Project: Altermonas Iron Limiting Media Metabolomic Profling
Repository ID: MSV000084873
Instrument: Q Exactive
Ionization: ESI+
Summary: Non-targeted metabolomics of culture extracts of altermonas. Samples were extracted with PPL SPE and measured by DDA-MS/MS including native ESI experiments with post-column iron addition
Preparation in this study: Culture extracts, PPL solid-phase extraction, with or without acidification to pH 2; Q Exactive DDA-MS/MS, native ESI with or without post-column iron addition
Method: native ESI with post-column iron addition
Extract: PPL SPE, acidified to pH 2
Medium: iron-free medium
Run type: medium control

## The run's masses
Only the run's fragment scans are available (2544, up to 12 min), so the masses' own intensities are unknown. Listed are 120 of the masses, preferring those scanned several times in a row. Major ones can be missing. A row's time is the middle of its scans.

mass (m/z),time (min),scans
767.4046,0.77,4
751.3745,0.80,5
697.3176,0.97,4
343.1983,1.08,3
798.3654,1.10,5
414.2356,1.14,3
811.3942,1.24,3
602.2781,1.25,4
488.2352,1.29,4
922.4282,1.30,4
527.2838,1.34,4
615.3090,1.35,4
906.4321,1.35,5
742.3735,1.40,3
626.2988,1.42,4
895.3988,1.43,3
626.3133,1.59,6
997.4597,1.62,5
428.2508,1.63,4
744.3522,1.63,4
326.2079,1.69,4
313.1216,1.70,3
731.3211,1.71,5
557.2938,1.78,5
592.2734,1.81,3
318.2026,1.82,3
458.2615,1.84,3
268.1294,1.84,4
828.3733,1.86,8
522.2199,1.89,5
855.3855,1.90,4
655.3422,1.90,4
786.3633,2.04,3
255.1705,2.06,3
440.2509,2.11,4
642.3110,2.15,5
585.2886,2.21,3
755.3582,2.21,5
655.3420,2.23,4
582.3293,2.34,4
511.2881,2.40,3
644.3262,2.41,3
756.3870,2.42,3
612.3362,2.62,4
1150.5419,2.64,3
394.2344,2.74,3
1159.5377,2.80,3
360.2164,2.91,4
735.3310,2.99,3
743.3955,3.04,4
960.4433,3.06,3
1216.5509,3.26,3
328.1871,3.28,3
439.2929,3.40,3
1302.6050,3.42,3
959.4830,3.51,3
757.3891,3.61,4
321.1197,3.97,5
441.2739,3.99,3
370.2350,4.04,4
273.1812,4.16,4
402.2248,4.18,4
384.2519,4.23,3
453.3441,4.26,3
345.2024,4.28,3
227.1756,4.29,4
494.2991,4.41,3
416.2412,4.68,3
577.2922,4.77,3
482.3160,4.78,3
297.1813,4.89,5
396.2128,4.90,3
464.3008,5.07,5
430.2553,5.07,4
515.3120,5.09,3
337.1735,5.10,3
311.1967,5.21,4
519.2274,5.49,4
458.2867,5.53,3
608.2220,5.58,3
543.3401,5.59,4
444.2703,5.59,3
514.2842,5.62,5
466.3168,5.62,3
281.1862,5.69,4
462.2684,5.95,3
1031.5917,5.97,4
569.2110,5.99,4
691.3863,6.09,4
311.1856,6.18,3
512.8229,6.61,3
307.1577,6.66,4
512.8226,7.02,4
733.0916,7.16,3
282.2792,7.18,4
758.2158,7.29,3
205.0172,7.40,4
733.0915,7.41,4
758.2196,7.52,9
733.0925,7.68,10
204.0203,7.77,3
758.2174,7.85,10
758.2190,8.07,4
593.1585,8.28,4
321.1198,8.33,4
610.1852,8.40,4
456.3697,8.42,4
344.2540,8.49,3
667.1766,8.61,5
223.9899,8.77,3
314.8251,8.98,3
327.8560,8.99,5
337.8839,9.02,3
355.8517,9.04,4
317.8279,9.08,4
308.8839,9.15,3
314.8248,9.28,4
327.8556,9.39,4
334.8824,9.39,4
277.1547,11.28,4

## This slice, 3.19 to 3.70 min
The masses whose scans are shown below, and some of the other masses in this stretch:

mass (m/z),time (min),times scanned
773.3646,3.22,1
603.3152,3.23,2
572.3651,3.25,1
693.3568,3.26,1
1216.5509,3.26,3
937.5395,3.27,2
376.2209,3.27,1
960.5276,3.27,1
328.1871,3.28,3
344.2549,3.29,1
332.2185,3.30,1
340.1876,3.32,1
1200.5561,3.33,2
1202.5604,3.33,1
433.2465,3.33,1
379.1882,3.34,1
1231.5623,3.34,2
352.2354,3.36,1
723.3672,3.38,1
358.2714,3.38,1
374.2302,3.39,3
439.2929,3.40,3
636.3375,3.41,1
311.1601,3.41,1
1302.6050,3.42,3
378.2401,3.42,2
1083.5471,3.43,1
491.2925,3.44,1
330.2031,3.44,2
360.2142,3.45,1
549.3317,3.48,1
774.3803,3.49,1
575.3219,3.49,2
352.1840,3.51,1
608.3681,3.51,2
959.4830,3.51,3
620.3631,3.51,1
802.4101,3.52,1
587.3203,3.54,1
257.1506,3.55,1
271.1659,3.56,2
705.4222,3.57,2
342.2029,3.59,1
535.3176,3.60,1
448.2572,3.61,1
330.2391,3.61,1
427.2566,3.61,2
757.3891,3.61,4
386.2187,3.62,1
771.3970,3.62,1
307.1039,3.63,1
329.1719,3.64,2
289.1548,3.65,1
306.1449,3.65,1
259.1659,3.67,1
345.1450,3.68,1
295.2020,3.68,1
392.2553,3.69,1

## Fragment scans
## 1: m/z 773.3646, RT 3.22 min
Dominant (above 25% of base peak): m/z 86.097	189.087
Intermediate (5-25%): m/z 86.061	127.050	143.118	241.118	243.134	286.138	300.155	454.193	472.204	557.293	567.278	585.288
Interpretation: By mass alone: 143.118 C7H15N2O+, 127.050 C5H7N2O2+, 86.097 C5H12N+, 86.061 C4H8NO+. No formula scored well. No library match.

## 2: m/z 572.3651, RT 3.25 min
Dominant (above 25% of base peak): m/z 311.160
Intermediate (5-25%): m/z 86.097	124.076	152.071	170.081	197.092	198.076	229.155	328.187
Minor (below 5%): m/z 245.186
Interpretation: By mass alone: 124.076 C7H10NO+, 86.097 C5H12N+. No formula scored well. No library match.

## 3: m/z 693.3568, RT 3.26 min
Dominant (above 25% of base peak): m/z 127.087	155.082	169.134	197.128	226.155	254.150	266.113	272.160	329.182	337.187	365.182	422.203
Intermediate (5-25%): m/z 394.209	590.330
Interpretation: Likely formula C31H48N8O10 ([M+H]+, ion C31H49N8O10+). (p = 0.77).
Peaks: 590.330 C28H44N7O7+; 272.160 C12H22N3O4+; 266.113 C12H16N3O4+; 254.150 C12H20N3O3+; 226.155 C11H20N3O2+; 197.128 C10H17N2O2+; 169.134 C9H17N2O+; 155.082 C7H11N2O2+; 127.087 C6H11N2O+

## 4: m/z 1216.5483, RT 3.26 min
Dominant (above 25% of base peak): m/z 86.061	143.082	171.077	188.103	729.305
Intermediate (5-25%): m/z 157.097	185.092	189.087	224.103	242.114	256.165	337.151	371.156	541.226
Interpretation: By mass alone: 171.077 C7H11N2O3+, 157.097 C7H13N2O2+, 143.082 C6H11N2O2+, 86.061 C4H8NO+. No formula scored well. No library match.

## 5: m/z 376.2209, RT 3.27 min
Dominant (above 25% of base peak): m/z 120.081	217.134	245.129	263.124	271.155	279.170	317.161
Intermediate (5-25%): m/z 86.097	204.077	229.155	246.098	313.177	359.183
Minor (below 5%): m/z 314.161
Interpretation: By mass alone: 120.081 C8H10N+, 86.097 C5H12N+. No formula scored well. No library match.

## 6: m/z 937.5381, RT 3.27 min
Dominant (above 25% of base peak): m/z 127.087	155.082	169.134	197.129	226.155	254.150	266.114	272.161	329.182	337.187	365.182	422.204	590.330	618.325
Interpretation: By mass alone: 155.082 C7H11N2O2+, 127.087 C6H11N2O+. No formula scored well. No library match.

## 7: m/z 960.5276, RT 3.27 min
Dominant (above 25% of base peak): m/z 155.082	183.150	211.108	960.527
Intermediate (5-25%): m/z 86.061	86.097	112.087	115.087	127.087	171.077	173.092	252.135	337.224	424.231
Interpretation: By mass alone: 173.092 C7H13N2O3+, 171.077 C7H11N2O3+, 155.082 C7H11N2O2+, 127.087 C6H11N2O+, 115.087 C5H11N2O+, 86.097 C5H12N+, 86.061 C4H8NO+. No formula scored well. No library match.

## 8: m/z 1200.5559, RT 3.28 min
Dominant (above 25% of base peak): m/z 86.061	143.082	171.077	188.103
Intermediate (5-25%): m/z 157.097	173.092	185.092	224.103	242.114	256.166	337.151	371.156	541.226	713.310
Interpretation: By mass alone: 173.092 C7H13N2O3+, 171.077 C7H11N2O3+, 157.097 C7H13N2O2+, 143.082 C6H11N2O2+, 86.061 C4H8NO+. No formula scored well. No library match.

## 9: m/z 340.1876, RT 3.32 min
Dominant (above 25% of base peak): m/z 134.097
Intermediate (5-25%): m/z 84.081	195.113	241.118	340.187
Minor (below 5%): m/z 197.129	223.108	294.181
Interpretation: Candidate ion formulas, none certain: C16H26N3O5+ 0.88. Top candidate: [M+H]+ of C16H25N3O5. Under C16H26N3O5+: assigned product ions: 294.181 C15H24N3O3+, 241.118 C11H17N2O4+, 223.108 C11H15N2O3+, 197.129 C10H17N2O2+, 195.113 C10H15N2O2+, 134.097 C9H12N+, 84.081 C5H10N+. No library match.

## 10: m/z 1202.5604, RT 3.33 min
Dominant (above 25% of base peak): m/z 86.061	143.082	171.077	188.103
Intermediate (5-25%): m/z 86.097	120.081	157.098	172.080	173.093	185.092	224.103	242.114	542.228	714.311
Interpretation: By mass alone: 171.077 C7H11N2O3+, 157.098 C7H13N2O2+, 143.082 C6H11N2O2+, 120.081 C8H10N+, 86.097 C5H12N+, 86.061 C4H8NO+. No formula scored well. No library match.

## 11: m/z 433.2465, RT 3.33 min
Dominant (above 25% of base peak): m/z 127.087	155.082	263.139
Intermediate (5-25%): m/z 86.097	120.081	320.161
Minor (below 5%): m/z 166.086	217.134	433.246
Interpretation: By mass alone: 155.082 C7H11N2O2+, 127.087 C6H11N2O+, 120.081 C8H10N+, 86.097 C5H12N+. Candidate ion formulas, none certain: C22H33N4O5+ 0.11. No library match.

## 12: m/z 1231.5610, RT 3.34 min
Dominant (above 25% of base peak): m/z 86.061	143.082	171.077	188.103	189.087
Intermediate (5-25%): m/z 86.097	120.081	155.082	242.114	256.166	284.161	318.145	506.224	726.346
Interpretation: By mass alone: 171.077 C7H11N2O3+, 155.082 C7H11N2O2+, 143.082 C6H11N2O2+, 120.081 C8H10N+, 86.097 C5H12N+, 86.061 C4H8NO+. No formula scored well. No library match.

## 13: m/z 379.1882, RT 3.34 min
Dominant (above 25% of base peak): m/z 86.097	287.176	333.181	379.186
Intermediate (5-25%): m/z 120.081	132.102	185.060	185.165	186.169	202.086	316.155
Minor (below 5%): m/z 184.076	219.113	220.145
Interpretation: Likely formula C19H26N2O6 ([M+H]+, ion C19H27N2O6+). (p = 0.77).
Peaks: 379.186 precursor; 333.181 C18H25N2O4+; 316.155 C18H22NO4+; 287.176 C17H23N2O2+; 202.086 C12H12NO2+; 185.165 C10H21N2O+; 185.060 C12H9O2+; 184.076 C12H10NO+; 132.102 C6H14NO2+; 120.081 C8H10N+; 86.097 C5H12N+

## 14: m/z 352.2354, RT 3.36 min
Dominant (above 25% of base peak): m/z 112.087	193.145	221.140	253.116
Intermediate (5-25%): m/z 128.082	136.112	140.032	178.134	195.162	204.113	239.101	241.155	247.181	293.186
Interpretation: By mass alone: 136.112 C9H14N+, 128.082 C5H10N3O+. No formula scored well. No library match.

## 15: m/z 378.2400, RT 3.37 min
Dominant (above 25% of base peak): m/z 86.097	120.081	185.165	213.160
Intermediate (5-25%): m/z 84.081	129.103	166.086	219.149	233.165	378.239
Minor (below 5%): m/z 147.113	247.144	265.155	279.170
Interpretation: [M+H]+ of C20H31N3O4; a weak lead is Ile-Val-Phe, CCC(C)C(N)C(=O)NC(C(=O)NC(Cc1ccccc1)C(=O)O)C(C)C or something close to it. (p = 0.52). Class: Polypeptides.
Chance of each structure for C20H31N3O4 [M+H]+: Ile-Val-Phe, CCC(C)C(N)C(=O)NC(C(=O)NC(Cc1ccccc1)C(=O)O)C(C)C (0.13); Leu-Val-Phe, CC(C)CC(N)C(=O)NC(C(=O)NC(Cc1ccccc1)C(=O)O)C(C)C (0.10); Val-Leu-Phe, CC(C)CC(NC(=O)C(N)C(C)C)C(=O)NC(Cc1ccccc1)C(=O)O (0.07); Val-Ile-Phe, CCC(C)C(NC(=O)C(N)C(C)C)C(=O)NC(Cc1ccccc1)C(=O)O (0.06); other (0.64)
Peaks: 378.239 precursor; 279.170 C15H23N2O3+; 265.155 C14H21N2O3+; 247.144 C14H19N2O2+; 233.165 C14H21N2O+; 219.149 C13H19N2O+; 213.160 C11H21N2O2+; 185.165 C10H21N2O+; 166.086 C9H12NO2+; 147.113 C6H15N2O2+; 129.103 C6H13N2O+; 120.081 C8H10N+; 86.097 C5H12N+; 84.081 C5H10N+

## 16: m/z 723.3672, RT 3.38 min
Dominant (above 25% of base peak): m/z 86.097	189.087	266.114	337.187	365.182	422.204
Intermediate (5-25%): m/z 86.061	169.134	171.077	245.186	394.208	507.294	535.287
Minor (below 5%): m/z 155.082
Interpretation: By mass alone: 171.077 C7H11N2O3+, 86.097 C5H12N+, 86.061 C4H8NO+. No formula scored well. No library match.

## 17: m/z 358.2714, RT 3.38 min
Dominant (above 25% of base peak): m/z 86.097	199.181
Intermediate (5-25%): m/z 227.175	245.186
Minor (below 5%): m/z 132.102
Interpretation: Likely formula C18H35N3O4 ([M+H]+, ion C18H36N3O4+). (p = 0.99).
Chance of each structure for C18H35N3O4 [M+H]+: Leu-leu-leu, CC(C)CC(N)C(=O)NC(CC(C)C)C(=O)NC(CC(C)C)C(=O)O (0.15); Ile-Ile-Ile, CCC(C)C(N)C(=O)NC(C(=O)NC(C(=O)O)C(C)CC)C(C)CC (0.04); other (0.81)
Peaks: 245.186 C12H25N2O3+; 227.175 C12H23N2O2+; 199.181 C11H23N2O+; 86.097 C5H12N+

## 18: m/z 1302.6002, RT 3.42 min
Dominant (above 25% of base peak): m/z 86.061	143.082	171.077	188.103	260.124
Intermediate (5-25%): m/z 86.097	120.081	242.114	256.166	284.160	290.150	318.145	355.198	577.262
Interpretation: By mass alone: 171.077 C7H11N2O3+, 143.082 C6H11N2O2+, 120.081 C8H10N+, 86.097 C5H12N+, 86.061 C4H8NO+. No formula scored well. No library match.

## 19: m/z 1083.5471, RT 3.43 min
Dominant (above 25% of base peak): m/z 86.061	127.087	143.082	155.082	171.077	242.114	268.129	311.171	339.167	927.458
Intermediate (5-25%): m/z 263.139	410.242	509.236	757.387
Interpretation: By mass alone: 171.077 C7H11N2O3+, 155.082 C7H11N2O2+, 143.082 C6H11N2O2+, 127.087 C6H11N2O+, 86.061 C4H8NO+. No formula scored well. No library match.

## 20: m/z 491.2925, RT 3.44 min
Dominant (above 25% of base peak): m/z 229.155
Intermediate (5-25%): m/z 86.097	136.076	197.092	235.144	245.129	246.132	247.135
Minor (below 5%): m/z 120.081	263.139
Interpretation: By mass alone: 136.076 C8H10NO+, 86.097 C5H12N+. No formula scored well. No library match.

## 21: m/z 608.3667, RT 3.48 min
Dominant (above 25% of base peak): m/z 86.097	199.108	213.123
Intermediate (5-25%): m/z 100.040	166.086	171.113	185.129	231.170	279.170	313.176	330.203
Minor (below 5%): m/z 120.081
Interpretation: By mass alone: 100.040 C4H6NO2+, 86.097 C5H12N+. No formula scored well. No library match.

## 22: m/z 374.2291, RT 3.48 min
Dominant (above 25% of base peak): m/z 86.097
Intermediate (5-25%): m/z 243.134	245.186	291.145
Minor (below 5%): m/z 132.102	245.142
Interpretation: [M+H]+ of C17H31N3O6; a weak lead is CC(C)CC(NC(=O)C(CC(C)C)NC(=O)CCC(N)C(=O)O)C(=O)O or something close to it. (p = 0.51). Class: Carboxylic acids and derivatives.
Chance of each structure for C17H31N3O6 [M+H]+: CC(C)CC(NC(=O)C(CC(C)C)NC(=O)CCC(N)C(=O)O)C(=O)O (0.41); CCCCC(NC(=O)C(CC(C)C)NC(=O)CCC(N)C(=O)O)C(=O)O (0.04); other (0.55)
Peaks: 245.186 C12H25N2O3+; 243.134 C11H19N2O4+; 132.102 C6H14NO2+; 86.097 C5H12N+

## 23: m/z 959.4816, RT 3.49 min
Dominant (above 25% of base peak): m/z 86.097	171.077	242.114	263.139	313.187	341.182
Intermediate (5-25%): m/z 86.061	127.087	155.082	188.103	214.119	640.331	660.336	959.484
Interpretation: Tentative composition C44H67N10O14+. (p = 0.56).
Peaks: 959.484 precursor; 263.139 C14H19N2O3+; 242.114 C10H16N3O4+; 214.119 C9H16N3O3+; 188.103 C7H14N3O3+; 171.077 C7H11N2O3+; 155.082 C7H11N2O2+; 127.087 C6H11N2O+; 86.097 C5H12N+; 86.061 C4H8NO+

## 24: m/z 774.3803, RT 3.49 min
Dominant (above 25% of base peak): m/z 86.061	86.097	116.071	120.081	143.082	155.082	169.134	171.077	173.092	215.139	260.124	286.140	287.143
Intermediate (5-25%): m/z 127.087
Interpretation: By mass alone: 173.092 C7H13N2O3+, 171.077 C7H11N2O3+, 143.082 C6H11N2O2+, 127.087 C6H11N2O+, 120.081 C8H10N+, 116.071 C5H10NO2+, 86.097 C5H12N+, 86.061 C4H8NO+. No formula scored well. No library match.

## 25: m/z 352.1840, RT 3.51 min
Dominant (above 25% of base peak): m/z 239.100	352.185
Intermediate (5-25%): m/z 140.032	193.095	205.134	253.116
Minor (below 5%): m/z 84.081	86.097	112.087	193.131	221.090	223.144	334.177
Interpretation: Tentative composition C15H27N3NaO5+. (p = 0.71).
Peaks: 352.185 precursor; 253.116 C10H18N2NaO4+; 239.100 C9H16N2NaO4+; 221.090 C9H14N2NaO3+; 205.134 C12H17N2O+; 193.095 C8H14N2NaO2+; 140.032 C4H7NNaO3+; 112.087 C5H10N3+; 86.097 C5H12N+

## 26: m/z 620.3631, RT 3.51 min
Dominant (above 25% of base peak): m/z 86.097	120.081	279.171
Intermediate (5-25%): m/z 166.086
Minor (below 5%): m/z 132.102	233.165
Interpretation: Tentative composition C31H50N5O8+. A better scan would help confirm this. (p = 0.71).
Peaks: 279.171 C15H23N2O3+; 233.165 C14H21N2O+; 166.086 C9H12NO2+; 132.102 C6H14NO2+; 120.081 C8H10N+; 86.097 C5H12N+

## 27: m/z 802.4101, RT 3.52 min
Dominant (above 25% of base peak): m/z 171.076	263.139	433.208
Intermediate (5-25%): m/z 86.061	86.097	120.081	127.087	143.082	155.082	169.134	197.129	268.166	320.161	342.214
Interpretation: Tentative composition C37H56N9O11+. (p = 0.59).
Peaks: 268.166 C13H22N3O3+; 263.139 C14H19N2O3+; 197.129 C10H17N2O2+; 171.076 C7H11N2O3+; 169.134 C9H17N2O+; 155.082 C7H11N2O2+; 143.082 C6H11N2O2+; 127.087 C6H11N2O+; 120.081 C8H10N+; 86.097 C5H12N+; 86.061 C4H8NO+

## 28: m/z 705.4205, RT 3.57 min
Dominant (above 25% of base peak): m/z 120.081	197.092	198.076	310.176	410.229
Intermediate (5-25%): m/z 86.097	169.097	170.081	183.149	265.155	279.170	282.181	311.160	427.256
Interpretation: By mass alone: 120.081 C8H10N+, 86.097 C5H12N+. No formula scored well. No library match.

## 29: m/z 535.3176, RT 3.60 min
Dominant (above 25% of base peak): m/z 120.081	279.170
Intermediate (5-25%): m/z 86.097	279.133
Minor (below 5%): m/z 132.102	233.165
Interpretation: By mass alone: 120.081 C8H10N+, 86.097 C5H12N+. No formula scored well. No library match.

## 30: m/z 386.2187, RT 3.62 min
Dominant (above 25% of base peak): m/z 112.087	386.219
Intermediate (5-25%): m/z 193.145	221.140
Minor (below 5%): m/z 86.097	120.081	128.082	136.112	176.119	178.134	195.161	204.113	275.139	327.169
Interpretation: Likely formula C20H27N5O3 ([M+H]+, ion C20H28N5O3+). (p = 0.75).
Peaks: 386.219 precursor; 275.139 C15H19N2O3+; 204.113 C11H14N3O+; 195.161 C10H19N4+; 193.145 C10H17N4+; 178.134 C10H16N3+; 176.119 C10H14N3+; 136.112 C9H14N+; 128.082 C5H10N3O+; 120.081 C8H10N+; 112.087 C5H10N3+; 86.097 C5H12N+

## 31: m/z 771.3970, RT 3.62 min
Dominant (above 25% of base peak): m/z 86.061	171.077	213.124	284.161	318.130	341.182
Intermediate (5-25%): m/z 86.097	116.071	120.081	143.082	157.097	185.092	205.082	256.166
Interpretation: By mass alone: 171.077 C7H11N2O3+, 157.097 C7H13N2O2+, 143.082 C6H11N2O2+, 120.081 C8H10N+, 116.071 C5H10NO2+, 86.097 C5H12N+, 86.061 C4H8NO+. No formula scored well. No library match.

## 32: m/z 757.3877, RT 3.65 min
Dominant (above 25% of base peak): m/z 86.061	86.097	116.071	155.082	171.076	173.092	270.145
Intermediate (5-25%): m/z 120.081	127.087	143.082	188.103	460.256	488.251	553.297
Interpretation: Tentative composition C36H53N8O10+. (p = 0.56).
Peaks: 270.145 C12H20N3O4+; 188.103 C7H14N3O3+; 173.092 C7H13N2O3+; 171.076 C7H11N2O3+; 155.082 C7H11N2O2+; 143.082 C6H11N2O2+; 127.087 C6H11N2O+; 120.081 C8H10N+; 116.071 C5H10NO2+; 86.097 C5H12N+; 86.061 C4H8NO+

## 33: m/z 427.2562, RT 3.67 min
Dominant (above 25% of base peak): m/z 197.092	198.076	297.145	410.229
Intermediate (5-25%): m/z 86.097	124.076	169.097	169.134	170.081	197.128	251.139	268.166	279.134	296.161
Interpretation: Likely formula C20H34N4O6 ([M+H]+, ion C20H35N4O6+). This ion alone may not settle the call. (p = 0.75).
Peaks: 410.229 C20H32N3O6+; 297.145 C14H21N2O5+; 296.161 C14H22N3O4+; 279.134 C14H19N2O4+; 268.166 C13H22N3O3+; 251.139 C13H19N2O3+; 198.076 C9H12NO4+; 197.128 C10H17N2O2+; 197.092 C9H13N2O3+; 170.081 C8H12NO3+; 169.134 C9H17N2O+; 169.097 C8H13N2O2+; 124.076 C7H10NO+; 86.097 C5H12N+

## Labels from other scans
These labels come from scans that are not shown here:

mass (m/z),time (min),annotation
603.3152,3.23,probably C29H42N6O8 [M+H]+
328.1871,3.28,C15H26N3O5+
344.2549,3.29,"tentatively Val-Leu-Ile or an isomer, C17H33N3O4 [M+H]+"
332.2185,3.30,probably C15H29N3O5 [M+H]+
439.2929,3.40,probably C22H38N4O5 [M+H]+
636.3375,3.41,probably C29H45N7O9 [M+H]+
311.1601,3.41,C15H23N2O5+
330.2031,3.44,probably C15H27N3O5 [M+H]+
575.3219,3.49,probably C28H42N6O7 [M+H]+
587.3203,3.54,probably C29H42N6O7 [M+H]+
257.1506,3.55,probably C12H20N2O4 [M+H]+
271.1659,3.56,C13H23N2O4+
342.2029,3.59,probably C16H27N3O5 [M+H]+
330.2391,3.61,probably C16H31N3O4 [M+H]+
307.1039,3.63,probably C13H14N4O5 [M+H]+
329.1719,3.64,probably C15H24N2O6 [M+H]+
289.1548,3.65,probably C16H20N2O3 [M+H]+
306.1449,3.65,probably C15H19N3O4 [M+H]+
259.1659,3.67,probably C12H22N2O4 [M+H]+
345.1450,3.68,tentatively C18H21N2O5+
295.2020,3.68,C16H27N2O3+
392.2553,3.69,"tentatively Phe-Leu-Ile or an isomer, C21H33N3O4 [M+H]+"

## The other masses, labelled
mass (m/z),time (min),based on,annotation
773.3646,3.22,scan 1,unknown
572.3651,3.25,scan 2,unknown
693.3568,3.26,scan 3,probably C31H48N8O10 [M+H]+
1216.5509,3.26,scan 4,unknown
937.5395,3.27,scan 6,unknown
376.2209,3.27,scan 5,unknown
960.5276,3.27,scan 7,unknown
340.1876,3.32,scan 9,unknown
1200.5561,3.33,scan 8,unknown
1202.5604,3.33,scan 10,unknown
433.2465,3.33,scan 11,unknown
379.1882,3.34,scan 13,probably C19H26N2O6 [M+H]+
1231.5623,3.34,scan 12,unknown
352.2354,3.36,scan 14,unknown
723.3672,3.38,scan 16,unknown
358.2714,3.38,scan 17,probably C18H35N3O4 [M+H]+
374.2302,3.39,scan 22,"tentatively CC(C)CC(NC(=O)C(CC(C)C)NC(=O)CCC(N)C(=O)O)C(=O)O or an isomer, C17H31N3O6 [M+H]+"
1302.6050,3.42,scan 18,unknown
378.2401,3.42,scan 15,"tentatively Ile-Val-Phe or an isomer, C20H31N3O4 [M+H]+"
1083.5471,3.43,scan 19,unknown
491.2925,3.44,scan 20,unknown
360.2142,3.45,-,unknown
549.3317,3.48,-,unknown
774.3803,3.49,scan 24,unknown
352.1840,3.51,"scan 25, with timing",probably [M+Na]+ of the molecule that gives 330.2031 (C15H27N3O5)
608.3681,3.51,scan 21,unknown
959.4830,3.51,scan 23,tentatively C44H67N10O14+
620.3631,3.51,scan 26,tentatively C31H50N5O8+
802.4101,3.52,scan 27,tentatively C37H56N9O11+
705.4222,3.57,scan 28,unknown
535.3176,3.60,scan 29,unknown
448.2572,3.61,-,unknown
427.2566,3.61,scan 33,probably C20H34N4O6 [M+H]+
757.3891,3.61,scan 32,tentatively C36H53N8O10+
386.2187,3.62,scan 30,probably C20H27N5O3 [M+H]+
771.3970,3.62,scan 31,unknown

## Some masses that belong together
- At 3.44 min, 2 masses probably come from one molecule, C15H27N3O5: 330.2031 [M+H]+ and 352.1840 [M+Na]+.